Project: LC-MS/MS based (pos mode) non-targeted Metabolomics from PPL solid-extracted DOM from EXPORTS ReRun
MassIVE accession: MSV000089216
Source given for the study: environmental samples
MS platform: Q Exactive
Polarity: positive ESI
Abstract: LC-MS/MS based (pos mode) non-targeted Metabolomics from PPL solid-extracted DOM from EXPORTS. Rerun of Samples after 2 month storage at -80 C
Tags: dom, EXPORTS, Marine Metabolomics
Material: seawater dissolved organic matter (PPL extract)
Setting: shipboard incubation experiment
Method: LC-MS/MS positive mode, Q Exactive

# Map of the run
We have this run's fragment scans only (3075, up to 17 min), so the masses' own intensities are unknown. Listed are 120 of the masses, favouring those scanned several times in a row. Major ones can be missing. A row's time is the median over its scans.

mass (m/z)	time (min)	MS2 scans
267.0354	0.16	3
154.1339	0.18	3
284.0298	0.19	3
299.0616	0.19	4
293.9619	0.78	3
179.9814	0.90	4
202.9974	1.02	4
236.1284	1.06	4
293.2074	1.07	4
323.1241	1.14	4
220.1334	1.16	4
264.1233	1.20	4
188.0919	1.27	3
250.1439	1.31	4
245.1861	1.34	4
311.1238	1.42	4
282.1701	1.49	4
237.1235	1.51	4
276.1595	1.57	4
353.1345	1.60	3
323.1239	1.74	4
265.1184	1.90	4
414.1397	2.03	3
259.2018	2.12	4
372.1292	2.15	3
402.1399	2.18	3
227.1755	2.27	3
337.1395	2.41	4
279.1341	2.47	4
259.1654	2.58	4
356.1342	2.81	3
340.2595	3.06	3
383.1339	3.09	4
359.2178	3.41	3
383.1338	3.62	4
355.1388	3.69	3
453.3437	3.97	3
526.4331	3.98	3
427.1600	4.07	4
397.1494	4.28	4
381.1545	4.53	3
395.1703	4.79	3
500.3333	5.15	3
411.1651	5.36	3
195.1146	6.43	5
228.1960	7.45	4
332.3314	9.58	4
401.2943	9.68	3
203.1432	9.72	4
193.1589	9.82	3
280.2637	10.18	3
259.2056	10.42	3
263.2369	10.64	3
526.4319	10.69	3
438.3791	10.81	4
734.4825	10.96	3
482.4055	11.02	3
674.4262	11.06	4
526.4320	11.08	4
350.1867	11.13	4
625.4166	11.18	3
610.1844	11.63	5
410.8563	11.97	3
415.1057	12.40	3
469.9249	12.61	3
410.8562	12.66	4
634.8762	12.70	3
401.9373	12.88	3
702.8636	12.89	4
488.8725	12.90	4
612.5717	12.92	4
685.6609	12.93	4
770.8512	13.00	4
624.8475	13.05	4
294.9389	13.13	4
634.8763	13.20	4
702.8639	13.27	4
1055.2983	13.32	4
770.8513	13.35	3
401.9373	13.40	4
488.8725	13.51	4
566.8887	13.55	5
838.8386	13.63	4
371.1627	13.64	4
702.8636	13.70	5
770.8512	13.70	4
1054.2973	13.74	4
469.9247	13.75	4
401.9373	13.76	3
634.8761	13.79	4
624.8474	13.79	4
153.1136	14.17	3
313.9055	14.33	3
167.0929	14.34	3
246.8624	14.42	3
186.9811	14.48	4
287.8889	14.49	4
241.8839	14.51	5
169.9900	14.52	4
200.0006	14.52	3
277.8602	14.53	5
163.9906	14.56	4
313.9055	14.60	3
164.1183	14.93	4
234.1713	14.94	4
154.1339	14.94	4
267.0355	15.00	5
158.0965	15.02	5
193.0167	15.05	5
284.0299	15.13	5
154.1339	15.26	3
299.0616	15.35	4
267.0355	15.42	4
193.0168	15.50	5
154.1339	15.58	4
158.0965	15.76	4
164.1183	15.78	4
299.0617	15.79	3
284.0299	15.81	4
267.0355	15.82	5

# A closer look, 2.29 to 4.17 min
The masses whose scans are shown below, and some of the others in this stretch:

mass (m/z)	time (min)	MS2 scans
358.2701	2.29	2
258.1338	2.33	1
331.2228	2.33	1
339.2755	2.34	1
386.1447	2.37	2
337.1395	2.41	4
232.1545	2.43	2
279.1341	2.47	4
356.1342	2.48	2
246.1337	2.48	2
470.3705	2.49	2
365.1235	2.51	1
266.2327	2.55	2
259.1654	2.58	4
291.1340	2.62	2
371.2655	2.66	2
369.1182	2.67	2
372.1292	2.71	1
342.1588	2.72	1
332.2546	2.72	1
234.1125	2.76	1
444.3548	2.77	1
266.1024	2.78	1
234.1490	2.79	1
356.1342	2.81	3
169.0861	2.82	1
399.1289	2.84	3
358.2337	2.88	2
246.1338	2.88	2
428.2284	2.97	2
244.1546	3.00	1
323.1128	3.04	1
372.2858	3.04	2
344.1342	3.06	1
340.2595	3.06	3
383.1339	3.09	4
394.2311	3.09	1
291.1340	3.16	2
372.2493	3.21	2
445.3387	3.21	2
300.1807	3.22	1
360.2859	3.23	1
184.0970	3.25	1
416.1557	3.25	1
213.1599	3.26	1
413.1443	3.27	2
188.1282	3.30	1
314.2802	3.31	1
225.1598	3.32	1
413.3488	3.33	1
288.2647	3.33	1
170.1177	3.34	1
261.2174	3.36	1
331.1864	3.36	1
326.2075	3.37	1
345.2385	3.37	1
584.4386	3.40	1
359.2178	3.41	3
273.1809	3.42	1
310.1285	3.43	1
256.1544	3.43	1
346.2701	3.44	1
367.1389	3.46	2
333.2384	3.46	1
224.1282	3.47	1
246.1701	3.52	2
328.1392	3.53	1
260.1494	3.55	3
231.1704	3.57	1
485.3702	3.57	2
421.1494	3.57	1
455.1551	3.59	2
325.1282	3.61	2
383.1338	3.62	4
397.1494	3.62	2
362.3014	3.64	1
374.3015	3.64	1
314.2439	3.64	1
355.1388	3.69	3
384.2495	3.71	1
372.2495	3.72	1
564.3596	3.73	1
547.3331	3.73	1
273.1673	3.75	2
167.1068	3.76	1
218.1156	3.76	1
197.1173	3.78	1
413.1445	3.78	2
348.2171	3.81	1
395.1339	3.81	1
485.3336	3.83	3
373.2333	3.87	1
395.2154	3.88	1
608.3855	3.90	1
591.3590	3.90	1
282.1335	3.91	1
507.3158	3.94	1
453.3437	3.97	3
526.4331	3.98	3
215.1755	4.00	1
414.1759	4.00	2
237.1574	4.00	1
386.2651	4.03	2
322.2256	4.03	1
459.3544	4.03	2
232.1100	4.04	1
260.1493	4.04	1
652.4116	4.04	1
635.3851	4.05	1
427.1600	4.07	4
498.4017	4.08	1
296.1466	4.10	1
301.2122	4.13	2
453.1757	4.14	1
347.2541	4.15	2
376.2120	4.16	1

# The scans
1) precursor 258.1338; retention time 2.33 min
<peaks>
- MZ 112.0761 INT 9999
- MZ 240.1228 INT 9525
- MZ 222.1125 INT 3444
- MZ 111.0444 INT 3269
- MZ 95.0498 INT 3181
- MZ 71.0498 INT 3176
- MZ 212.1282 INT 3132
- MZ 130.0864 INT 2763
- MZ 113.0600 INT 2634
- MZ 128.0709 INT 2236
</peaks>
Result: The ion is C12H20NO5+.
Annotated peaks:
240.1228 C12H18NO4+ (H2O lost)
222.1125 C12H16NO3+ (2 H2O lost)
212.1282 C11H18NO3+ (CH2O2 lost)
130.0864 C6H12NO2+
128.0709 C6H10NO2+
113.0600 C6H9O2+
112.0761 C6H10NO+
111.0444 C6H7O2+
95.0498 C6H7O+
71.0498 C4H7O+

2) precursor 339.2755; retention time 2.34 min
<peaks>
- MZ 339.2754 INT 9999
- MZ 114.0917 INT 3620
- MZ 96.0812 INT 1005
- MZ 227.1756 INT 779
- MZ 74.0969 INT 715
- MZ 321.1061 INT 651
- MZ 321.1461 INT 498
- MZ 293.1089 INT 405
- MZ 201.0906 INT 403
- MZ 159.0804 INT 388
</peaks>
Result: Best ion formula, uncertain: C18H35N4O2+. A better scan would help confirm this.
Annotated peaks:
339.2754 precursor
227.1756 C12H23N2O2+
159.0804 C11H11O+
114.0917 C6H12NO+
96.0812 C6H10N+
74.0969 C4H12N+

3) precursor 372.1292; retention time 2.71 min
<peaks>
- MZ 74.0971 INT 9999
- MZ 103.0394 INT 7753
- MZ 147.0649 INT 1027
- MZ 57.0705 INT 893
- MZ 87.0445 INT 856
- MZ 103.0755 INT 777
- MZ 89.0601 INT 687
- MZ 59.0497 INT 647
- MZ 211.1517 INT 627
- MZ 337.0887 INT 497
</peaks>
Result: The ion is C16H22NO9+.
Annotated peaks:
147.0649 C6H11O4+
103.0755 C5H11O2+
103.0394 C4H7O3+
89.0601 C4H9O2+
87.0445 C4H7O2+
59.0497 C3H7O+
57.0705 C4H9+

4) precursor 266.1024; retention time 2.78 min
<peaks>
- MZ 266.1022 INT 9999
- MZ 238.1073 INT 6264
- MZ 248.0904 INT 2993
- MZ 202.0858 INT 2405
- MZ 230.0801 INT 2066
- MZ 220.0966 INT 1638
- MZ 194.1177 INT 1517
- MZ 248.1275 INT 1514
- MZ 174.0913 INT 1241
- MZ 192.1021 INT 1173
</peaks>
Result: The ion is C13H16NO5+.
Annotated peaks:
266.1022 precursor
238.1073 C12H16NO4+ (CO lost)
220.0966 C12H14NO3+ (CH2O2 lost)
194.1177 C11H16NO2+ (C2O3 lost)
192.1021 C11H14NO2+ (C2H2O3 lost)
174.0913 C11H12NO+ (C2H4O4 lost)

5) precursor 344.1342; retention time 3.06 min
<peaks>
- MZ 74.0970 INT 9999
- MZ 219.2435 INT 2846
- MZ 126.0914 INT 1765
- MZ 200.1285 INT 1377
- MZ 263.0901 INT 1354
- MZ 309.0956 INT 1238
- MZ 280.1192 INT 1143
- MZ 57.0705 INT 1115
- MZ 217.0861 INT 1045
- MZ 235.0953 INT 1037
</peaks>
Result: Best ion formula, uncertain: C15H22NO8+.
Annotated peaks:
280.1192 C14H18NO5+ (CH2O2 + H2O lost)
217.0861 C13H13O3+
200.1285 C10H18NO3+
126.0914 C7H12NO+
74.0970 C4H12N+
57.0705 C4H9+

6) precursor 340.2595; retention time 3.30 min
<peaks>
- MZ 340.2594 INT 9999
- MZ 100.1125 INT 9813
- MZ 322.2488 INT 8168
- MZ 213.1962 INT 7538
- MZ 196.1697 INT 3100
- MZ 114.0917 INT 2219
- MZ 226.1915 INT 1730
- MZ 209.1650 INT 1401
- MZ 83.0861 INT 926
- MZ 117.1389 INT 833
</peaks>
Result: Likely formula C18H33N3O3 ([M+H]+, ion C18H34N3O3+).
Annotated peaks:
340.2594 precursor
226.1915 C12H24N3O+
213.1962 C12H25N2O+
209.1650 C12H21N2O+
196.1697 C12H22NO+
117.1389 C6H17N2+
114.0917 C6H12NO+
100.1125 C6H14N+
83.0861 C6H11+
Chance of each structure for C18H33N3O3 [M+H]+:
O=C1CCCCCNC(=O)CCCCC(=O)NCCCCCCN1 (in silico) (0.17)
O=C1CCCCCNC(=O)CCCCCNC(=O)CCCCCN1 (0.12)
none of these (0.71)

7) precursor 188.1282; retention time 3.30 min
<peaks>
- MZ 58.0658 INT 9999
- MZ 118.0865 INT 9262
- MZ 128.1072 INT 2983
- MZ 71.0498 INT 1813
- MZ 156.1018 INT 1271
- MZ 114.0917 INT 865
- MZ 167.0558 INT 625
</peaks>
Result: Likely formula C9H17NO3 ([M+H]+, ion C9H18NO3+). Class: Carboxylic acids and derivatives.
Annotated peaks:
156.1018 C8H14NO2+ (CH4O lost)
128.1072 C7H14NO+ (C2H4O2 lost)
118.0865 C5H12NO2+ (C4H6O lost)
114.0917 C6H12NO+ (C3H6O2 lost)
71.0498 C4H7O+
58.0658 C3H8N+

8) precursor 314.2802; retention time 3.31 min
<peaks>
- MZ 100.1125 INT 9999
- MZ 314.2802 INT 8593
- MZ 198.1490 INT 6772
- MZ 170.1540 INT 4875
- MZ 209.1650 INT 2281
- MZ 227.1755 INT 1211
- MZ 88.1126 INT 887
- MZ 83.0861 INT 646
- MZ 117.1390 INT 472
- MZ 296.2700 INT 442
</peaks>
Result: Likely formula C17H35N3O2 ([M+H]+, ion C17H36N3O2+).
Annotated peaks:
314.2802 precursor
296.2700 C17H34N3O+ (H2O lost)
227.1755 C12H23N2O2+ (C5H13N lost)
198.1490 C11H20NO2+
170.1540 C10H20NO+
117.1390 C6H17N2+
100.1125 C6H14N+
88.1126 C5H14N+
83.0861 C6H11+
Chance of each structure for C17H35N3O2 [M+H]+:
CCCCCNC(=O)CCCCC(=O)NCCCCCCN (in silico) (0.20)
none of these (0.80)

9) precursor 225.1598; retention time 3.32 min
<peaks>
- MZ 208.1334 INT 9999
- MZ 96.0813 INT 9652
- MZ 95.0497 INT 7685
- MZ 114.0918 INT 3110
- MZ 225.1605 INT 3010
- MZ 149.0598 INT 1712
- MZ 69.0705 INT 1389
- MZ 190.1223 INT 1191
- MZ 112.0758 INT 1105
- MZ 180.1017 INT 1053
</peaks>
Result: The ion is C12H21N2O2+.
Annotated peaks:
225.1605 precursor
208.1334 C12H18NO2+ (NH3 lost)
190.1223 C12H16NO+ (H2O + NH3 lost)
180.1017 C10H14NO2+ (C2H7N lost)
114.0918 C6H12NO+
112.0758 C6H10NO+
96.0813 C6H10N+
95.0497 C6H7O+
69.0705 C5H9+

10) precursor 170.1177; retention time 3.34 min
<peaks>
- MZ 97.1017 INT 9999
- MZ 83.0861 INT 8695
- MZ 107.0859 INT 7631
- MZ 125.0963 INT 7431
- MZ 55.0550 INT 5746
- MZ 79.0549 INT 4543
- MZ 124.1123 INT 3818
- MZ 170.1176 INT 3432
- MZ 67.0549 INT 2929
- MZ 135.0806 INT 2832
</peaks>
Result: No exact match. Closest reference: Azelaic acid, O=C(O)CCCCCCCC(=O)O ([M+H-H2O]+ 171.1016), shifted by -0.9840 (+HN -O). Ion formula C9H16NO2+. The formula is firmer than the structure.
Annotated peaks:
170.1176 precursor
135.0806 C9H11O+ (H2O + NH3 lost)
125.0963 C8H13O+ (CH3NO lost)
124.1123 C8H14N+ (CH2O2 lost)
107.0859 C8H11+ (CH5NO2 lost)
97.1017 C7H13+ (C2H3NO2 lost)
83.0861 C6H11+ (C3H5NO2 lost)
79.0549 C6H7+ (C3H9NO2 lost)
67.0549 C5H7+
55.0550 C4H7+

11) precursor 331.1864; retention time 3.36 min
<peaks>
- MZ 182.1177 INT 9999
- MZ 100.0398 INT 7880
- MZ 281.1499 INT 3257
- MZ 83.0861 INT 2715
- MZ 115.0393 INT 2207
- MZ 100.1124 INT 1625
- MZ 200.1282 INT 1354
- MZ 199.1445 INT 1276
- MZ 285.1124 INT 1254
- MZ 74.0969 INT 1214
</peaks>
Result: Likely formula C15H26N2O6 ([M+H]+, ion C15H27N2O6+).
Annotated peaks:
281.1499 C14H21N2O4+
200.1282 C10H18NO3+
199.1445 C10H19N2O2+
182.1177 C10H16NO2+
115.0393 C5H7O3+
100.1124 C6H14N+
100.0398 C4H6NO2+
83.0861 C6H11+
74.0969 C4H12N+

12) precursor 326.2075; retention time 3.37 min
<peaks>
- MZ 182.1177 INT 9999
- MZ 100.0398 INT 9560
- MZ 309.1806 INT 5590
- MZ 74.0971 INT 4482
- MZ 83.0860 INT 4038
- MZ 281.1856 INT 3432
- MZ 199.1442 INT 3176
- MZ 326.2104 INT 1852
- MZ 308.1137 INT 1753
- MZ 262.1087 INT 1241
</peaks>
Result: The ion is C16H28N3O4+.
Annotated peaks:
326.2104 precursor
199.1442 C10H19N2O2+
182.1177 C10H16NO2+
100.0398 C4H6NO2+
83.0860 C6H11+
74.0971 C4H12N+

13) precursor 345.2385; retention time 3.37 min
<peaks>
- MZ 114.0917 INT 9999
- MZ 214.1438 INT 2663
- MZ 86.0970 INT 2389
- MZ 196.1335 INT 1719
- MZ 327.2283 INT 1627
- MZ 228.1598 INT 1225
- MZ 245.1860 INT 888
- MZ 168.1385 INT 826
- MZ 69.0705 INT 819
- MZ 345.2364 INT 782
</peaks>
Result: Likely formula C17H32N2O5 ([M+H]+, ion C17H33N2O5+).
Annotated peaks:
345.2364 precursor
327.2283 C17H31N2O4+ (H2O lost)
245.1860 C12H25N2O3+
228.1598 C12H22NO3+
214.1438 C11H20NO3+
196.1335 C11H18NO2+
168.1385 C10H18NO+
114.0917 C6H12NO+
86.0970 C5H12N+
69.0705 C5H9+

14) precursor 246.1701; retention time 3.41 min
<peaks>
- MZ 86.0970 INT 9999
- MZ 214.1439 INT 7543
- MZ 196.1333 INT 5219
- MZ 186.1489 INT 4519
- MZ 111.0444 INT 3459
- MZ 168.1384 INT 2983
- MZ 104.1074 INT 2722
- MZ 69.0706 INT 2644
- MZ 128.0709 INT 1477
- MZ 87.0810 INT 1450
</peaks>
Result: The ion is C12H24NO4+.
Annotated peaks:
214.1439 C11H20NO3+ (CH4O lost)
196.1333 C11H18NO2+
186.1489 C10H20NO2+ (C2H4O2 lost)
168.1384 C10H18NO+ (C2H6O3 lost)
128.0709 C6H10NO2+
111.0444 C6H7O2+
104.1074 C5H14NO+
87.0810 C5H11O+
86.0970 C5H12N+
69.0706 C5H9+

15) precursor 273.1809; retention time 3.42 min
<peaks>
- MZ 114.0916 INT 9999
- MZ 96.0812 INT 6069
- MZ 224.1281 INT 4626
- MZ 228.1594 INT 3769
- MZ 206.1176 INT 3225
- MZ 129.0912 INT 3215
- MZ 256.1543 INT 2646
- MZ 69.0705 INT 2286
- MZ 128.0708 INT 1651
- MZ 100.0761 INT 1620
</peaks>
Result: Likely formula C13H24N2O4 ([M+H]+, ion C13H25N2O4+).
Annotated peaks:
256.1543 C13H22NO4+ (NH3 lost)
228.1594 C12H22NO3+ (CH3NO lost)
224.1281 C12H18NO3+
206.1176 C12H16NO2+
129.0912 C7H13O2+
128.0708 C6H10NO2+
114.0916 C6H12NO+
100.0761 C5H10NO+
96.0812 C6H10N+
69.0705 C5H9+
Chance of each structure for C13H24N2O4 [M+H]+:
COC(=O)CCCCCNC(=O)CCCCC(N)=O (in silico) (0.19)
none of these (0.81)

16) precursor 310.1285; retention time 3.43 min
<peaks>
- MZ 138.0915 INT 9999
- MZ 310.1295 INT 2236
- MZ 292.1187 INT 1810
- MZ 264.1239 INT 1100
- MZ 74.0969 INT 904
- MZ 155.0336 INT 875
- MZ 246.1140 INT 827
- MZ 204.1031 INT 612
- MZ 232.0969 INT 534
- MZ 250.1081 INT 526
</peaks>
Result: The ion is C15H20NO6+.
Annotated peaks:
310.1295 precursor
292.1187 C15H18NO5+ (H2O lost)
264.1239 C14H18NO4+ (CH2O2 lost)
250.1081 C13H16NO4+ (C2H4O2 lost)
246.1140 C14H16NO3+ (CH2O2 + H2O lost)
232.0969 C13H14NO3+ (C2H6O3 lost)
204.1031 C12H14NO2+
155.0336 C7H7O4+
138.0915 C8H12NO+
74.0969 C4H12N+

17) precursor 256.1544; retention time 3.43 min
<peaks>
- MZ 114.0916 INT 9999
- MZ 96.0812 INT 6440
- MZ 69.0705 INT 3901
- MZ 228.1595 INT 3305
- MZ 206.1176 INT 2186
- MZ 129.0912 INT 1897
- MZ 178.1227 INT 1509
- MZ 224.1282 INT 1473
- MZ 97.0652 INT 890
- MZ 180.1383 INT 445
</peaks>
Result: Comes out with scan 15, and together they fit one molecule, C13H24N2O4, as [M+H]+ there and [M+H-NH3]+ here. The ion is then C13H22NO4+.
Annotated peaks:
228.1595 C12H22NO3+ (CO lost)
224.1282 C12H18NO3+ (CH4O lost)
206.1176 C12H16NO2+
180.1383 C11H18NO+ (C2H4O3 lost)
178.1227 C11H16NO+ (C2H6O3 lost)
129.0912 C7H13O2+
114.0916 C6H12NO+
97.0652 C6H9O+
96.0812 C6H10N+
69.0705 C5H9+

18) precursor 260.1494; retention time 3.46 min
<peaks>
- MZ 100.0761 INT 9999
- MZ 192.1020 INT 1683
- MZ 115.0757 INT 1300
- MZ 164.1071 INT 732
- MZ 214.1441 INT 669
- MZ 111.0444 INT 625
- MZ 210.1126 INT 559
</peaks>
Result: Likely formula C12H21NO5 ([M+H]+, ion C12H22NO5+).
Annotated peaks:
214.1441 C11H20NO3+ (CH2O2 lost)
210.1126 C11H16NO3+
192.1020 C11H14NO2+
164.1071 C10H14NO+
115.0757 C6H11O2+
111.0444 C6H7O2+
100.0761 C5H10NO+
Chance of each structure for C12H21NO5 [M+H]+:
O=C(O)CCCCCC(=O)NCCCCC(=O)O (in silico) (0.11)
6-(5-carboxypentylamino)-6-oxohexanoic acid, O=C(O)CCCCCNC(=O)CCCCC(=O)O (0.04)
CC(C)C(NC(=O)CCCCCC(=O)O)C(=O)O (in silico) (0.03)
none of these (0.82)

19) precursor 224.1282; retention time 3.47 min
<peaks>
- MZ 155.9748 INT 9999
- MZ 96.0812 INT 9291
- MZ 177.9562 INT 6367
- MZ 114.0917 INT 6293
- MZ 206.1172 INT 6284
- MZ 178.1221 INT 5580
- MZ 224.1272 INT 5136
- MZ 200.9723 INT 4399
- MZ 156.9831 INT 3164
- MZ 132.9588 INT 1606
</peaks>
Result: Losses from the precursor: H2O to 206.1172, CH2O2 to 178.1221. Small ions: 114.0917 C6H12NO+, 96.0812 C6H10N+.

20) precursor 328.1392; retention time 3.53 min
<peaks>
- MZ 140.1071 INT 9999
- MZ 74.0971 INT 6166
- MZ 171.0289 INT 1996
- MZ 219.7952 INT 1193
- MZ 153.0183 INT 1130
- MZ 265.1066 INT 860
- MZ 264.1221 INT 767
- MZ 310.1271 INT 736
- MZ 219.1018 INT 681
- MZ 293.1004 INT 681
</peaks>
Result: The ion is C15H22NO7+.
Annotated peaks:
219.1018 C13H15O3+
171.0289 C7H7O5+
153.0183 C7H5O4+
140.1071 C8H14NO+
74.0971 C4H12N+

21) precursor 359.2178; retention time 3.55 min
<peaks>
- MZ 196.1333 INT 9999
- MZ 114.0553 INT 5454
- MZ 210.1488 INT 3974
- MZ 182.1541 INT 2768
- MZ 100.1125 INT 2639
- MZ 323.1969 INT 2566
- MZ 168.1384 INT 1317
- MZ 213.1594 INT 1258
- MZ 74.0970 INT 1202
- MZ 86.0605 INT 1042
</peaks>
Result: Likely formula C17H30N2O6 ([M+H]+, ion C17H31N2O6+).
Annotated peaks:
323.1969 C17H27N2O4+ (2 H2O lost)
210.1488 C12H20NO2+
196.1333 C11H18NO2+
182.1541 C11H20NO+
168.1384 C10H18NO+
114.0553 C5H8NO2+
100.1125 C6H14N+
86.0605 C4H8NO+
74.0970 C4H12N+
Chance of each structure for C17H30N2O6 [M+H]+:
O=C(O)CCCCC(=O)NCCCCCCNC(=O)CCCC(=O)O (in silico) (0.13)
none of these (0.87)

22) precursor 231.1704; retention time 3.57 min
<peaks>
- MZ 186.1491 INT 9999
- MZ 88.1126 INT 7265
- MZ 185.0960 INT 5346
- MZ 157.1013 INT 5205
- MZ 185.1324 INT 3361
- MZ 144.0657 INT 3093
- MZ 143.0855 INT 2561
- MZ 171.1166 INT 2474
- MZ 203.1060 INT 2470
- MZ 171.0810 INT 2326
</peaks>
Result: The ion is C11H23N2O3+. A better scan would help confirm this.

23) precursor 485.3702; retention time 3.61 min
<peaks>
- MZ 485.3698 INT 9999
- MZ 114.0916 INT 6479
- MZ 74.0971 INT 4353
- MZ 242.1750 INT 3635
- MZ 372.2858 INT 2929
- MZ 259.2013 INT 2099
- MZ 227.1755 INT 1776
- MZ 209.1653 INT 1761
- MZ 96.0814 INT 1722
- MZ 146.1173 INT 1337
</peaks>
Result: Likely formula C25H48N4O5 ([M+H]+, ion C25H49N4O5+). Class: Carboxylic acids and derivatives.
Annotated peaks:
485.3698 precursor
242.1750 C13H24NO3+
227.1755 C12H23N2O2+
209.1653 C12H21N2O+
146.1173 C7H16NO2+
114.0916 C6H12NO+
96.0814 C6H10N+
74.0971 C4H12N+
Chance of each structure for C25H48N4O5 [M+H]+:
COC(=O)CCCCCNC(=O)CCCCCNC(=O)CCCCCNC(=O)CCCCCN (in silico) (0.21)
none of these (0.79)

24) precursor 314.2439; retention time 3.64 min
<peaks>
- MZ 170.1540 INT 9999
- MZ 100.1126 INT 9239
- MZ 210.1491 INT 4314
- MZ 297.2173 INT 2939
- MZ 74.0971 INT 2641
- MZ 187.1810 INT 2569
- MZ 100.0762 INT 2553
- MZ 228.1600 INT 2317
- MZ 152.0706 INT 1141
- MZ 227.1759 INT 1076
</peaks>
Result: Likely formula C16H31N3O3 ([M+H]+, ion C16H32N3O3+).
Annotated peaks:
297.2173 C16H29N2O3+ (NH3 lost)
228.1600 C12H22NO3+ (C4H10N2 lost)
227.1759 C12H23N2O2+ (C4H9NO lost)
210.1491 C12H20NO2+
187.1810 C10H23N2O+
170.1540 C10H20NO+
152.0706 C8H10NO2+
100.1126 C6H14N+
100.0762 C5H10NO+
74.0971 C4H12N+

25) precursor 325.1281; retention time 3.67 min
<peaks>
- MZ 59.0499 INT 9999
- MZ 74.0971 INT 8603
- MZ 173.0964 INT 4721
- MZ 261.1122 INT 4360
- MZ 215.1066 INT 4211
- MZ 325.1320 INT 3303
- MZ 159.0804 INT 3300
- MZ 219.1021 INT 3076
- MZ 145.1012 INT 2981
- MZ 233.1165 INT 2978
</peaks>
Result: Likely formula C16H20O7 ([M+H]+, ion C16H21O7+).
Annotated peaks:
325.1320 precursor
261.1122 C15H17O4+ (CH2O2 + H2O lost)
219.1021 C13H15O3+
215.1066 C14H15O2+
173.0964 C12H13O+
159.0804 C11H11O+
145.1012 C11H13+
59.0499 C3H7O+

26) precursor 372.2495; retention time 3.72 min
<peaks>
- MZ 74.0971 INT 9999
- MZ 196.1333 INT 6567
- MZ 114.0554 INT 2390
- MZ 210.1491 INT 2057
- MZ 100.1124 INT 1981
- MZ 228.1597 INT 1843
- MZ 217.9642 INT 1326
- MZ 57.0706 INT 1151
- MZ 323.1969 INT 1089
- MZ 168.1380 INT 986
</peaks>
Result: The ion is C18H34N3O5+.
Annotated peaks:
323.1969 C17H27N2O4+
228.1597 C12H22NO3+
210.1491 C12H20NO2+
196.1333 C11H18NO2+
168.1380 C10H18NO+
114.0554 C5H8NO2+
100.1124 C6H14N+
74.0971 C4H12N+
57.0706 C4H9+

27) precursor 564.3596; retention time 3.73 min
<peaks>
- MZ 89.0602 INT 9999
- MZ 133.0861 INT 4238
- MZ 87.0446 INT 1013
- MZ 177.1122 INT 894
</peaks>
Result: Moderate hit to dodecaethylene glycol, OCCOCCOCCOCCOCCOCCOCCOCCOCCOCCOCCOCCO; C24H50O13 as [M+NH4]+. The formula is firmer than the structure.
Annotated peaks:
177.1122 C8H17O4+
133.0861 C6H13O3+
89.0602 C4H9O2+
87.0446 C4H7O2+

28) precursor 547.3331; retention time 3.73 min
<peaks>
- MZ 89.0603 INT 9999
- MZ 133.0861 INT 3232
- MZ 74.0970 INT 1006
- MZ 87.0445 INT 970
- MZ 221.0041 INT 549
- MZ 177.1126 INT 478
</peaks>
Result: Comes out with scan 27, and together they fit one molecule, C24H50O13, as [M+NH4]+ there and [M+H]+ here. [M+H]+ of C24H50O13, probably dodecaethylene glycol, OCCOCCOCCOCCOCCOCCOCCOCCOCCOCCOCCOCCO.
Annotated peaks:
177.1126 C8H17O4+ from *CCOCCOCCOCCO
133.0861 C6H13O3+ from *CCOCCOCCO
89.0603 C4H9O2+ from *CCOCCO
87.0445 C4H7O2+
Chance of each structure for C24H50O13 [M+H]+:
dodecaethylene glycol, OCCOCCOCCOCCOCCOCCOCCOCCOCCOCCOCCOCCO (0.83)
none of these (0.17)

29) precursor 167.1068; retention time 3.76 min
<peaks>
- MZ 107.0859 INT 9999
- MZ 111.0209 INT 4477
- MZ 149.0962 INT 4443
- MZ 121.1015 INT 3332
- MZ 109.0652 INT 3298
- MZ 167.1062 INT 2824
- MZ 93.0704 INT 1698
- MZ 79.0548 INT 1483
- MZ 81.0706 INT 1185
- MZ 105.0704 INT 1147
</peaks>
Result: The ion is C10H15O2+.
Annotated peaks:
167.1062 precursor
149.0962 C10H13O+ (H2O lost)
121.1015 C9H13+ (CH2O2 lost)
109.0652 C7H9O+ (C3H6O lost)
107.0859 C8H11+ (C2H4O2 lost)
105.0704 C8H9+ (C2H6O2 lost)
93.0704 C7H9+ (C3H6O2 lost)
81.0706 C6H9+ (C4H6O2 lost)
79.0548 C6H7+ (C4H8O2 lost)

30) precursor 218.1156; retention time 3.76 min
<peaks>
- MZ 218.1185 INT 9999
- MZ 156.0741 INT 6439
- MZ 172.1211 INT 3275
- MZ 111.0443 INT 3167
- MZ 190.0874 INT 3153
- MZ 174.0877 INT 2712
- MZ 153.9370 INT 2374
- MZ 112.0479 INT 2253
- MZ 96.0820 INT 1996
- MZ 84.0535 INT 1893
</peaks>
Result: Best ion formula, uncertain: C11H17NNaO2+. This ion alone may not settle the call.

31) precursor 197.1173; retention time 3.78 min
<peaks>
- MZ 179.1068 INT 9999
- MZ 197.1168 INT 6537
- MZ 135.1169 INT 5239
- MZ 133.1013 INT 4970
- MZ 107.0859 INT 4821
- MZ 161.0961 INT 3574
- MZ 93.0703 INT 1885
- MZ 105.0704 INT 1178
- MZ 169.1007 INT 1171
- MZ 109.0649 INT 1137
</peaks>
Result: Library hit: Loliolide; C11H16O3; [M+H]+; C1C(O)CC(C)(C)C2=CC(=O)OC12C.
Annotated peaks:
197.1168 precursor
179.1068 C11H15O2+ (H2O lost)
161.0961 C11H13O+ (2 H2O lost)
135.1169 C10H15+ (CH2O3 lost)
133.1013 C10H13+ (CH2O2 + H2O lost)
109.0649 C7H9O+ (C4H8O2 lost)
107.0859 C8H11+ (C3H6O3 lost)
105.0704 C8H9+ (C3H8O3 lost)
93.0703 C7H9+

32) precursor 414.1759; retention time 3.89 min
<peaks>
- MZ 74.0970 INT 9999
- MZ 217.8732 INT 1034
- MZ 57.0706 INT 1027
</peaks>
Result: The ion is C19H28NO9+.
Annotated peaks:
57.0706 C4H9+

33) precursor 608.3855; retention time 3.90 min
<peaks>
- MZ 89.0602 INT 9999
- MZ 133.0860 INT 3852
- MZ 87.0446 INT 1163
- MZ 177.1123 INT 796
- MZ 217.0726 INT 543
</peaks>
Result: Formula C26H54O14, ion [M+NH4]+. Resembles HO-PEG13-OH (OCCOCCOCCOCCOCCOCCOCCOCCOCCOCCOCCOCCOCCO) but not peak for peak; possibly an isomer.
Annotated peaks:
177.1123 C8H17O4+
133.0860 C6H13O3+
89.0602 C4H9O2+
87.0446 C4H7O2+

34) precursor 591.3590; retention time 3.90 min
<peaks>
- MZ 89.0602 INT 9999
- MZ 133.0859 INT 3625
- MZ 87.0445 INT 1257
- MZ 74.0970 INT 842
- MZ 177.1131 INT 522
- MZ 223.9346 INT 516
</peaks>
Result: Comes out with scan 33, and the two masses fit one molecule, C26H54O14, as [M+NH4]+ there and [M+H]+ here. C26H54O14, seen as [M+H]+; assigned to HO-PEG13-OH, OCCOCCOCCOCCOCCOCCOCCOCCOCCOCCOCCOCCOCCO.
Annotated peaks:
177.1131 C8H17O4+ from *CCOCCOCCOCCO
133.0859 C6H13O3+ from *CCOCCOCCO
89.0602 C4H9O2+ from *CCOCCO
87.0445 C4H7O2+
Chance of each structure for C26H54O14 [M+H]+:
HO-PEG13-OH, OCCOCCOCCOCCOCCOCCOCCOCCOCCOCCOCCOCCOCCO (0.95)
none of these (0.05)

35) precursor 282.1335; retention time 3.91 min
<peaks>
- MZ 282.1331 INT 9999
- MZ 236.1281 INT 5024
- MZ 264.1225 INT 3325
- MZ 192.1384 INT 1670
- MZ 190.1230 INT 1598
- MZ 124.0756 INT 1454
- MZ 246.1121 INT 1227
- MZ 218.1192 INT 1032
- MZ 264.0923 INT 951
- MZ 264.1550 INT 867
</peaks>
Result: Likely formula C14H19NO5 ([M+H]+, ion C14H20NO5+).
Annotated peaks:
282.1331 precursor
236.1281 C13H18NO3+ (CH2O2 lost)
218.1192 C13H16NO2+ (CH2O2 + H2O lost)
192.1384 C12H18NO+ (C2H2O4 lost)
190.1230 C12H16NO+ (C2H4O4 lost)
124.0756 C7H10NO+

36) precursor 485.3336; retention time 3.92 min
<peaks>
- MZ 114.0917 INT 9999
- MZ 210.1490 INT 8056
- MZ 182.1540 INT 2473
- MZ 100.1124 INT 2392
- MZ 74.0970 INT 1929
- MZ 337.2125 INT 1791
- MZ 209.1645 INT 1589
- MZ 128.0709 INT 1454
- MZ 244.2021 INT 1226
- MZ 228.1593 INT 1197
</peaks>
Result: Likely formula C24H44N4O6 ([M+H]+, ion C24H45N4O6+).
Annotated peaks:
337.2125 C18H29N2O4+
244.2021 C12H26N3O2+
228.1593 C12H22NO3+
210.1490 C12H20NO2+
182.1540 C11H20NO+
128.0709 C6H10NO2+
114.0917 C6H12NO+
100.1124 C6H14N+
74.0970 C4H12N+

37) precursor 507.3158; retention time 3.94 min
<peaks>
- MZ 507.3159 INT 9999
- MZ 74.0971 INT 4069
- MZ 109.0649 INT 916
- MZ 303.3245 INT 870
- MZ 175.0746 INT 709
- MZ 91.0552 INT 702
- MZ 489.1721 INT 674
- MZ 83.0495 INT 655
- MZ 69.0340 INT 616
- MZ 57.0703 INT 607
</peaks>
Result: Likely formula C24H44N4O6 ([M+Na]+, ion C24H44N4NaO6+). This ion alone may not settle the call.
Annotated peaks:
507.3159 precursor
175.0746 C9H9N3O+•
109.0649 C7H9O+
91.0552 C7H7+
83.0495 C5H7O+
74.0971 C4H12N+
69.0340 C4H5O+
57.0703 C4H9+

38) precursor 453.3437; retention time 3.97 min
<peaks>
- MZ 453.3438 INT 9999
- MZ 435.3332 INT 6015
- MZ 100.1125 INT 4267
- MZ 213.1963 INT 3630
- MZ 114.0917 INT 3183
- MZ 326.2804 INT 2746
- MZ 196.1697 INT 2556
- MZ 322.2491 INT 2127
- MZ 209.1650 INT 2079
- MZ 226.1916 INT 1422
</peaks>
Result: The ion is C24H45N4O4+.
Annotated peaks:
453.3438 precursor
435.3332 C24H43N4O3+ (H2O lost)
326.2804 C18H36N3O2+
322.2491 C18H32N3O2+
226.1916 C12H24N3O+
213.1963 C12H25N2O+
209.1650 C12H21N2O+
196.1697 C12H22NO+
114.0917 C6H12NO+
100.1125 C6H14N+

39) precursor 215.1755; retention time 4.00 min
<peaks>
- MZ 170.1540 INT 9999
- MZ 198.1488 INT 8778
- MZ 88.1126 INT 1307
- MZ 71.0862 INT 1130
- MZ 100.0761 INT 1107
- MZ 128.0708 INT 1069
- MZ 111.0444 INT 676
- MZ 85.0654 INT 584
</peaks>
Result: [M+H]+ of C11H22N2O2; best candidate, uncertain: N'-pentylhexanediamide, CCCCCNC(=O)CCCCC(N)=O.
Annotated peaks:
198.1488 C11H20NO2+ (NH3 lost)
170.1540 C10H20NO+ (CH3NO lost)
128.0708 C6H10NO2+ (C5H13N lost)
111.0444 C6H7O2+
100.0761 C5H10NO+
88.1126 C5H14N+
85.0654 C5H9O+
71.0862 C5H11+
Chance of each structure for C11H22N2O2 [M+H]+:
N'-pentylhexanediamide, CCCCCNC(=O)CCCCC(N)=O (0.51)
N'-(3-methylbutyl)hexanediamide, CC(C)CCNC(=O)CCCCC(N)=O (0.09)
none of these (0.40)

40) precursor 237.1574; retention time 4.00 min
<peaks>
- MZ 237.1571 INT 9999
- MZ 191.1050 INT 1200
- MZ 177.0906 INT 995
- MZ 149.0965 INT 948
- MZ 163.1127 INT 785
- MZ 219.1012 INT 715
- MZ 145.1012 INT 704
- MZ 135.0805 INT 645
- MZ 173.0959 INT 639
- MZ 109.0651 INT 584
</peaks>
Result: Appears at about the same time as scan 39, and together they fit one molecule, C11H22N2O2, as [M+H]+ there and [M+Na]+ here. The ion is then C11H22N2NaO2+.
Annotated peaks:
237.1571 precursor
191.1050 C10H16NaO2+ (CH6N2 lost)
163.1127 C11H15O+
149.0965 C10H13O+
145.1012 C11H13+
135.0805 C9H11O+
109.0651 C7H9O+

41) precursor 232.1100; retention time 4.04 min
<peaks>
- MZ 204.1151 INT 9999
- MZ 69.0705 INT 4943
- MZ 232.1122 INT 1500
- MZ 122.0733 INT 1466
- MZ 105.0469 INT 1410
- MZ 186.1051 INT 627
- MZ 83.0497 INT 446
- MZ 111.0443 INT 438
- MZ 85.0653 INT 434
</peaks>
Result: The ion is C11H19ClNO2+.
Annotated peaks:
232.1122 precursor
204.1151 C10H19ClNO+ (CO lost)
186.1051 C10H17ClN+ (CH2O2 lost)
122.0733 C5H13ClN+
111.0443 C6H7O2+
105.0469 C5H10Cl+
85.0653 C5H9O+
83.0497 C5H7O+
69.0705 C5H9+

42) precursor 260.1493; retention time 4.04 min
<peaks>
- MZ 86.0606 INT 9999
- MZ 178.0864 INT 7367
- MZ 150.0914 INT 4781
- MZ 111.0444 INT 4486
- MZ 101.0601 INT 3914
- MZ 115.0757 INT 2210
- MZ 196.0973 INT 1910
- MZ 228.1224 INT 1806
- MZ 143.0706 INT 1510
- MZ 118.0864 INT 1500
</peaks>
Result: Likely formula C12H21NO5 ([M+H]+, ion C12H22NO5+).
Annotated peaks:
196.0973 C10H14NO3+
178.0864 C10H12NO2+
150.0914 C9H12NO+
143.0706 C7H11O3+
118.0864 C5H12NO2+
115.0757 C6H11O2+
111.0444 C6H7O2+
101.0601 C5H9O2+
86.0606 C4H8NO+

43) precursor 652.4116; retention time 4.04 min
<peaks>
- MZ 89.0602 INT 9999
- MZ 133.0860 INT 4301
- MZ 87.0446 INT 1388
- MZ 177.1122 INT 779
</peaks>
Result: Formula C28H58O15, ion [M+NH4]+. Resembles HO-PEG14-OH (OCCOCCOCCOCCOCCOCCOCCOCCOCCOCCOCCOCCOCCOCCO) but not peak for peak; possibly an isomer.
Annotated peaks:
177.1122 C8H17O4+
133.0860 C6H13O3+
89.0602 C4H9O2+
87.0446 C4H7O2+

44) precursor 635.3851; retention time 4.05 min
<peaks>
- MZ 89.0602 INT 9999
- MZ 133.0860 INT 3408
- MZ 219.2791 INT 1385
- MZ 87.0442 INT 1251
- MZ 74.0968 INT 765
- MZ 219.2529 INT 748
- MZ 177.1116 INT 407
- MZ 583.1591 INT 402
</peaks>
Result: Comes out with scan 43, and together they fit one molecule, C28H58O15, as [M+NH4]+ there and [M+H]+ here. [M+H]+ of C28H58O15; best candidate, uncertain: HO-PEG14-OH, OCCOCCOCCOCCOCCOCCOCCOCCOCCOCCOCCOCCOCCOCCO. This ion alone may not settle the call.
Annotated peaks:
133.0860 C6H13O3+
89.0602 C4H9O2+
87.0442 C4H7O2+

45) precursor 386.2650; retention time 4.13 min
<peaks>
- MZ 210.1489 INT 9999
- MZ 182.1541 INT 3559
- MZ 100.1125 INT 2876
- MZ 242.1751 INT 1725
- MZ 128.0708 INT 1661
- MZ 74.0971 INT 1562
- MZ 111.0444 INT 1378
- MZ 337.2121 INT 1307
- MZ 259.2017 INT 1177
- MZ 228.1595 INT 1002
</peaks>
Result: Likely formula C19H35N3O5 ([M+H]+, ion C19H36N3O5+).
Annotated peaks:
259.2017 C13H27N2O3+
242.1751 C13H24NO3+
228.1595 C12H22NO3+
210.1489 C12H20NO2+
182.1541 C11H20NO+
128.0708 C6H10NO2+
111.0444 C6H7O2+
100.1125 C6H14N+
74.0971 C4H12N+

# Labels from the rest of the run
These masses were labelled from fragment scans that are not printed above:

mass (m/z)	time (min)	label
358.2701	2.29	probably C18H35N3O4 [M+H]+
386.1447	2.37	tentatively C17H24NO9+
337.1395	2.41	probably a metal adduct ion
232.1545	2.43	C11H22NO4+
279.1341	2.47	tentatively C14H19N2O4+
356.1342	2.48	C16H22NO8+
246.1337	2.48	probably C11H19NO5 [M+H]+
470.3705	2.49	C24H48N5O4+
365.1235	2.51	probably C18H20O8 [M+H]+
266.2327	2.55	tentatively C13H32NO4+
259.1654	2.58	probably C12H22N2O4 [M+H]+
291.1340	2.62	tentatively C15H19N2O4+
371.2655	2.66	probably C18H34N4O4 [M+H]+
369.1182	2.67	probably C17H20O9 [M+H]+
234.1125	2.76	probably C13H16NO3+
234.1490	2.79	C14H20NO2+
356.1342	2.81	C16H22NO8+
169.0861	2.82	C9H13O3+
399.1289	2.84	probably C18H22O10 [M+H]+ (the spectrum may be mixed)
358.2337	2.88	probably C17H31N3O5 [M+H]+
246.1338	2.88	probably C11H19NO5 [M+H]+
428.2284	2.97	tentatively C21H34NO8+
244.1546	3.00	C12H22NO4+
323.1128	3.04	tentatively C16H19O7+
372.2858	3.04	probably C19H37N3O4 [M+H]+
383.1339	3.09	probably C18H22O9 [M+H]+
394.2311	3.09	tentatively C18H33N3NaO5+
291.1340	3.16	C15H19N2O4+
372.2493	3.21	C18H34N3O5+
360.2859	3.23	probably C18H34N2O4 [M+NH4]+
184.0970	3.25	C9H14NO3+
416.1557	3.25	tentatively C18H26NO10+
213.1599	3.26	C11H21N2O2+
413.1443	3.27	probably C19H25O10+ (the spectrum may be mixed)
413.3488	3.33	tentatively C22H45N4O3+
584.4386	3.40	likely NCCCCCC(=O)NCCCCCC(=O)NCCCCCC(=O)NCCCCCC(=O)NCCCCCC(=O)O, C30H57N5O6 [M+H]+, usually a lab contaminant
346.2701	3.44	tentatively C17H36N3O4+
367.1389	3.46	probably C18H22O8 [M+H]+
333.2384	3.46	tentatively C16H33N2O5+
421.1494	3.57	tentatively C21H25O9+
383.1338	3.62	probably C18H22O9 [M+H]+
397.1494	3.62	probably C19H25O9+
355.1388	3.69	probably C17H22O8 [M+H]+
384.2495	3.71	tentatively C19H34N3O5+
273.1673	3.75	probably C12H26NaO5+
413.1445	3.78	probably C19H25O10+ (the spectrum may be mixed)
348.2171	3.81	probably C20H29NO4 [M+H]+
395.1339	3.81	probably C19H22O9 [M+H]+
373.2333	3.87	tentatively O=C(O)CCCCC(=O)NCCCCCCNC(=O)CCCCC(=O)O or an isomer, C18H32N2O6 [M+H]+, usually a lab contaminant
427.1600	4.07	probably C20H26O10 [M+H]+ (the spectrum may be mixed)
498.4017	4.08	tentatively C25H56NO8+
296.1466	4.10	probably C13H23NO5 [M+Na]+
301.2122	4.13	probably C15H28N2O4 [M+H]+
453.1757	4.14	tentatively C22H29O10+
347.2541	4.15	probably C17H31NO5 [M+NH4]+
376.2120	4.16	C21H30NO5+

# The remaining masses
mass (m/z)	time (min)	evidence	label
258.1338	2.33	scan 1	C12H20NO5+
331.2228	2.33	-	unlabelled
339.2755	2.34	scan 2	tentatively C18H35N4O2+
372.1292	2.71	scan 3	C16H22NO9+
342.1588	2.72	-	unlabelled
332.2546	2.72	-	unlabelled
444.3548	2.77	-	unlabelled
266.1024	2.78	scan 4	C13H16NO5+
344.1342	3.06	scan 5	tentatively C15H22NO8+
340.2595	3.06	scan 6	probably C18H33N3O3 [M+H]+
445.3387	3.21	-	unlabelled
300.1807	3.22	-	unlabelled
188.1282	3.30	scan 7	probably C9H17NO3 [M+H]+
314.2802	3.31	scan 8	probably C17H35N3O2 [M+H]+
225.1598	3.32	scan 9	C12H21N2O2+
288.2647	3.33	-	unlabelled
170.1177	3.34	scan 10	C9H16NO2+
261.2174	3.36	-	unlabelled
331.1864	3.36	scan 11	probably C15H26N2O6 [M+H]+
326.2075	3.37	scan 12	C16H28N3O4+
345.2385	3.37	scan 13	probably C17H32N2O5 [M+H]+
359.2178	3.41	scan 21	probably C17H30N2O6 [M+H]+
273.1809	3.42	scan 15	probably C13H24N2O4 [M+H]+
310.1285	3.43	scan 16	C15H20NO6+
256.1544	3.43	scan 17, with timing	probably [M+H-NH3]+ of the molecule that gives 273.1809 (C13H24N2O4)
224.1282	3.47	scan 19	unlabelled
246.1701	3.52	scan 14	C12H24NO4+
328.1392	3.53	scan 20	C15H22NO7+
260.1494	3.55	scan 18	probably C12H21NO5 [M+H]+
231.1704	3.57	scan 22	probably C11H23N2O3+
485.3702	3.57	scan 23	probably C25H48N4O5 [M+H]+
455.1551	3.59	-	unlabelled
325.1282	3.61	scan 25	probably C16H20O7 [M+H]+
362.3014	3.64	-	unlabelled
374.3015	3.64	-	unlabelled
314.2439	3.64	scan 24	probably C16H31N3O3 [M+H]+
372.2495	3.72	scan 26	C18H34N3O5+
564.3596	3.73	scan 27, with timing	probably [M+NH4]+ of the molecule that gives 547.3331 (likely dodecaethylene glycol), usually a lab contaminant
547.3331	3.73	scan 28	likely dodecaethylene glycol, C24H50O13 [M+H]+, usually a lab contaminant
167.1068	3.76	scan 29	C10H15O2+
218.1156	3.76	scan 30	tentatively C11H17NNaO2+
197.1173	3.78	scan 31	putatively Loliolide, C11H16O3 [M+H]+
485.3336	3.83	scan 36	probably C24H44N4O6 [M+H]+
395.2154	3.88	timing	probably [M+Na]+ of the molecule that gives 373.2333 (tentatively O=C(O)CCCCC(=O)NCCCCCCNC(=O)CCCCC(=O)O or an isomer), usually a lab contaminant
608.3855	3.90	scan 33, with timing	probably [M+NH4]+ of the molecule that gives 591.3590 (HO-PEG13-OH), usually a lab contaminant
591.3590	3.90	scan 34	HO-PEG13-OH, C26H54O14 [M+H]+, usually a lab contaminant
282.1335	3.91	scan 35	probably C14H19NO5 [M+H]+
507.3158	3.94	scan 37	probably C24H44N4O6 [M+Na]+
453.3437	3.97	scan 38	C24H45N4O4+
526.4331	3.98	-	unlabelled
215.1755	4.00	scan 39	tentatively N'-pentylhexanediamide, C11H22N2O2 [M+H]+
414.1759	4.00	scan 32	C19H28NO9+
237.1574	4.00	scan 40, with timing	probably [M+Na]+ of the molecule that gives 215.1755 (tentatively N'-pentylhexanediamide)
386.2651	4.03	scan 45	probably C19H35N3O5 [M+H]+
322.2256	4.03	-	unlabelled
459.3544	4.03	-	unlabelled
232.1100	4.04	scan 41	C11H19ClNO2+
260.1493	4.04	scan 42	probably C12H21NO5 [M+H]+
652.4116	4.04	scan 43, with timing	probably [M+NH4]+ of the molecule that gives 635.3851 (tentatively HO-PEG14-OH), usually a lab contaminant
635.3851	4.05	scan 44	tentatively HO-PEG14-OH, C28H58O15 [M+H]+, usually a lab contaminant

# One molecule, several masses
- At 3.42 min, 2 masses probably come from one molecule, C13H24N2O4: 273.1809 [M+H]+ and 256.1544 [M+H-NH3]+.
- At 3.73 min, 2 masses probably come from one molecule, likely dodecaethylene glycol (C24H50O13), usually a lab contaminant: 547.3331 [M+H]+ and 564.3596 [M+NH4]+.
- At 3.87 min, 2 masses probably come from one molecule, tentatively O=C(O)CCCCC(=O)NCCCCCCNC(=O)CCCCC(=O)O or an isomer (C18H32N2O6), usually a lab contaminant: 373.2333 [M+H]+ and 395.2154 [M+Na]+.
- At 3.90 min, 2 masses probably come from one molecule, HO-PEG13-OH (C26H54O14), usually a lab contaminant: 591.3590 [M+H]+ and 608.3855 [M+NH4]+.
- At 4.00 min, 2 masses probably come from one molecule, tentatively N'-pentylhexanediamide (C11H22N2O2): 215.1755 [M+H]+ and 237.1574 [M+Na]+.
- At 4.05 min, 2 masses probably come from one molecule, tentatively HO-PEG14-OH (C28H58O15), usually a lab contaminant: 635.3851 [M+H]+ and 652.4116 [M+NH4]+.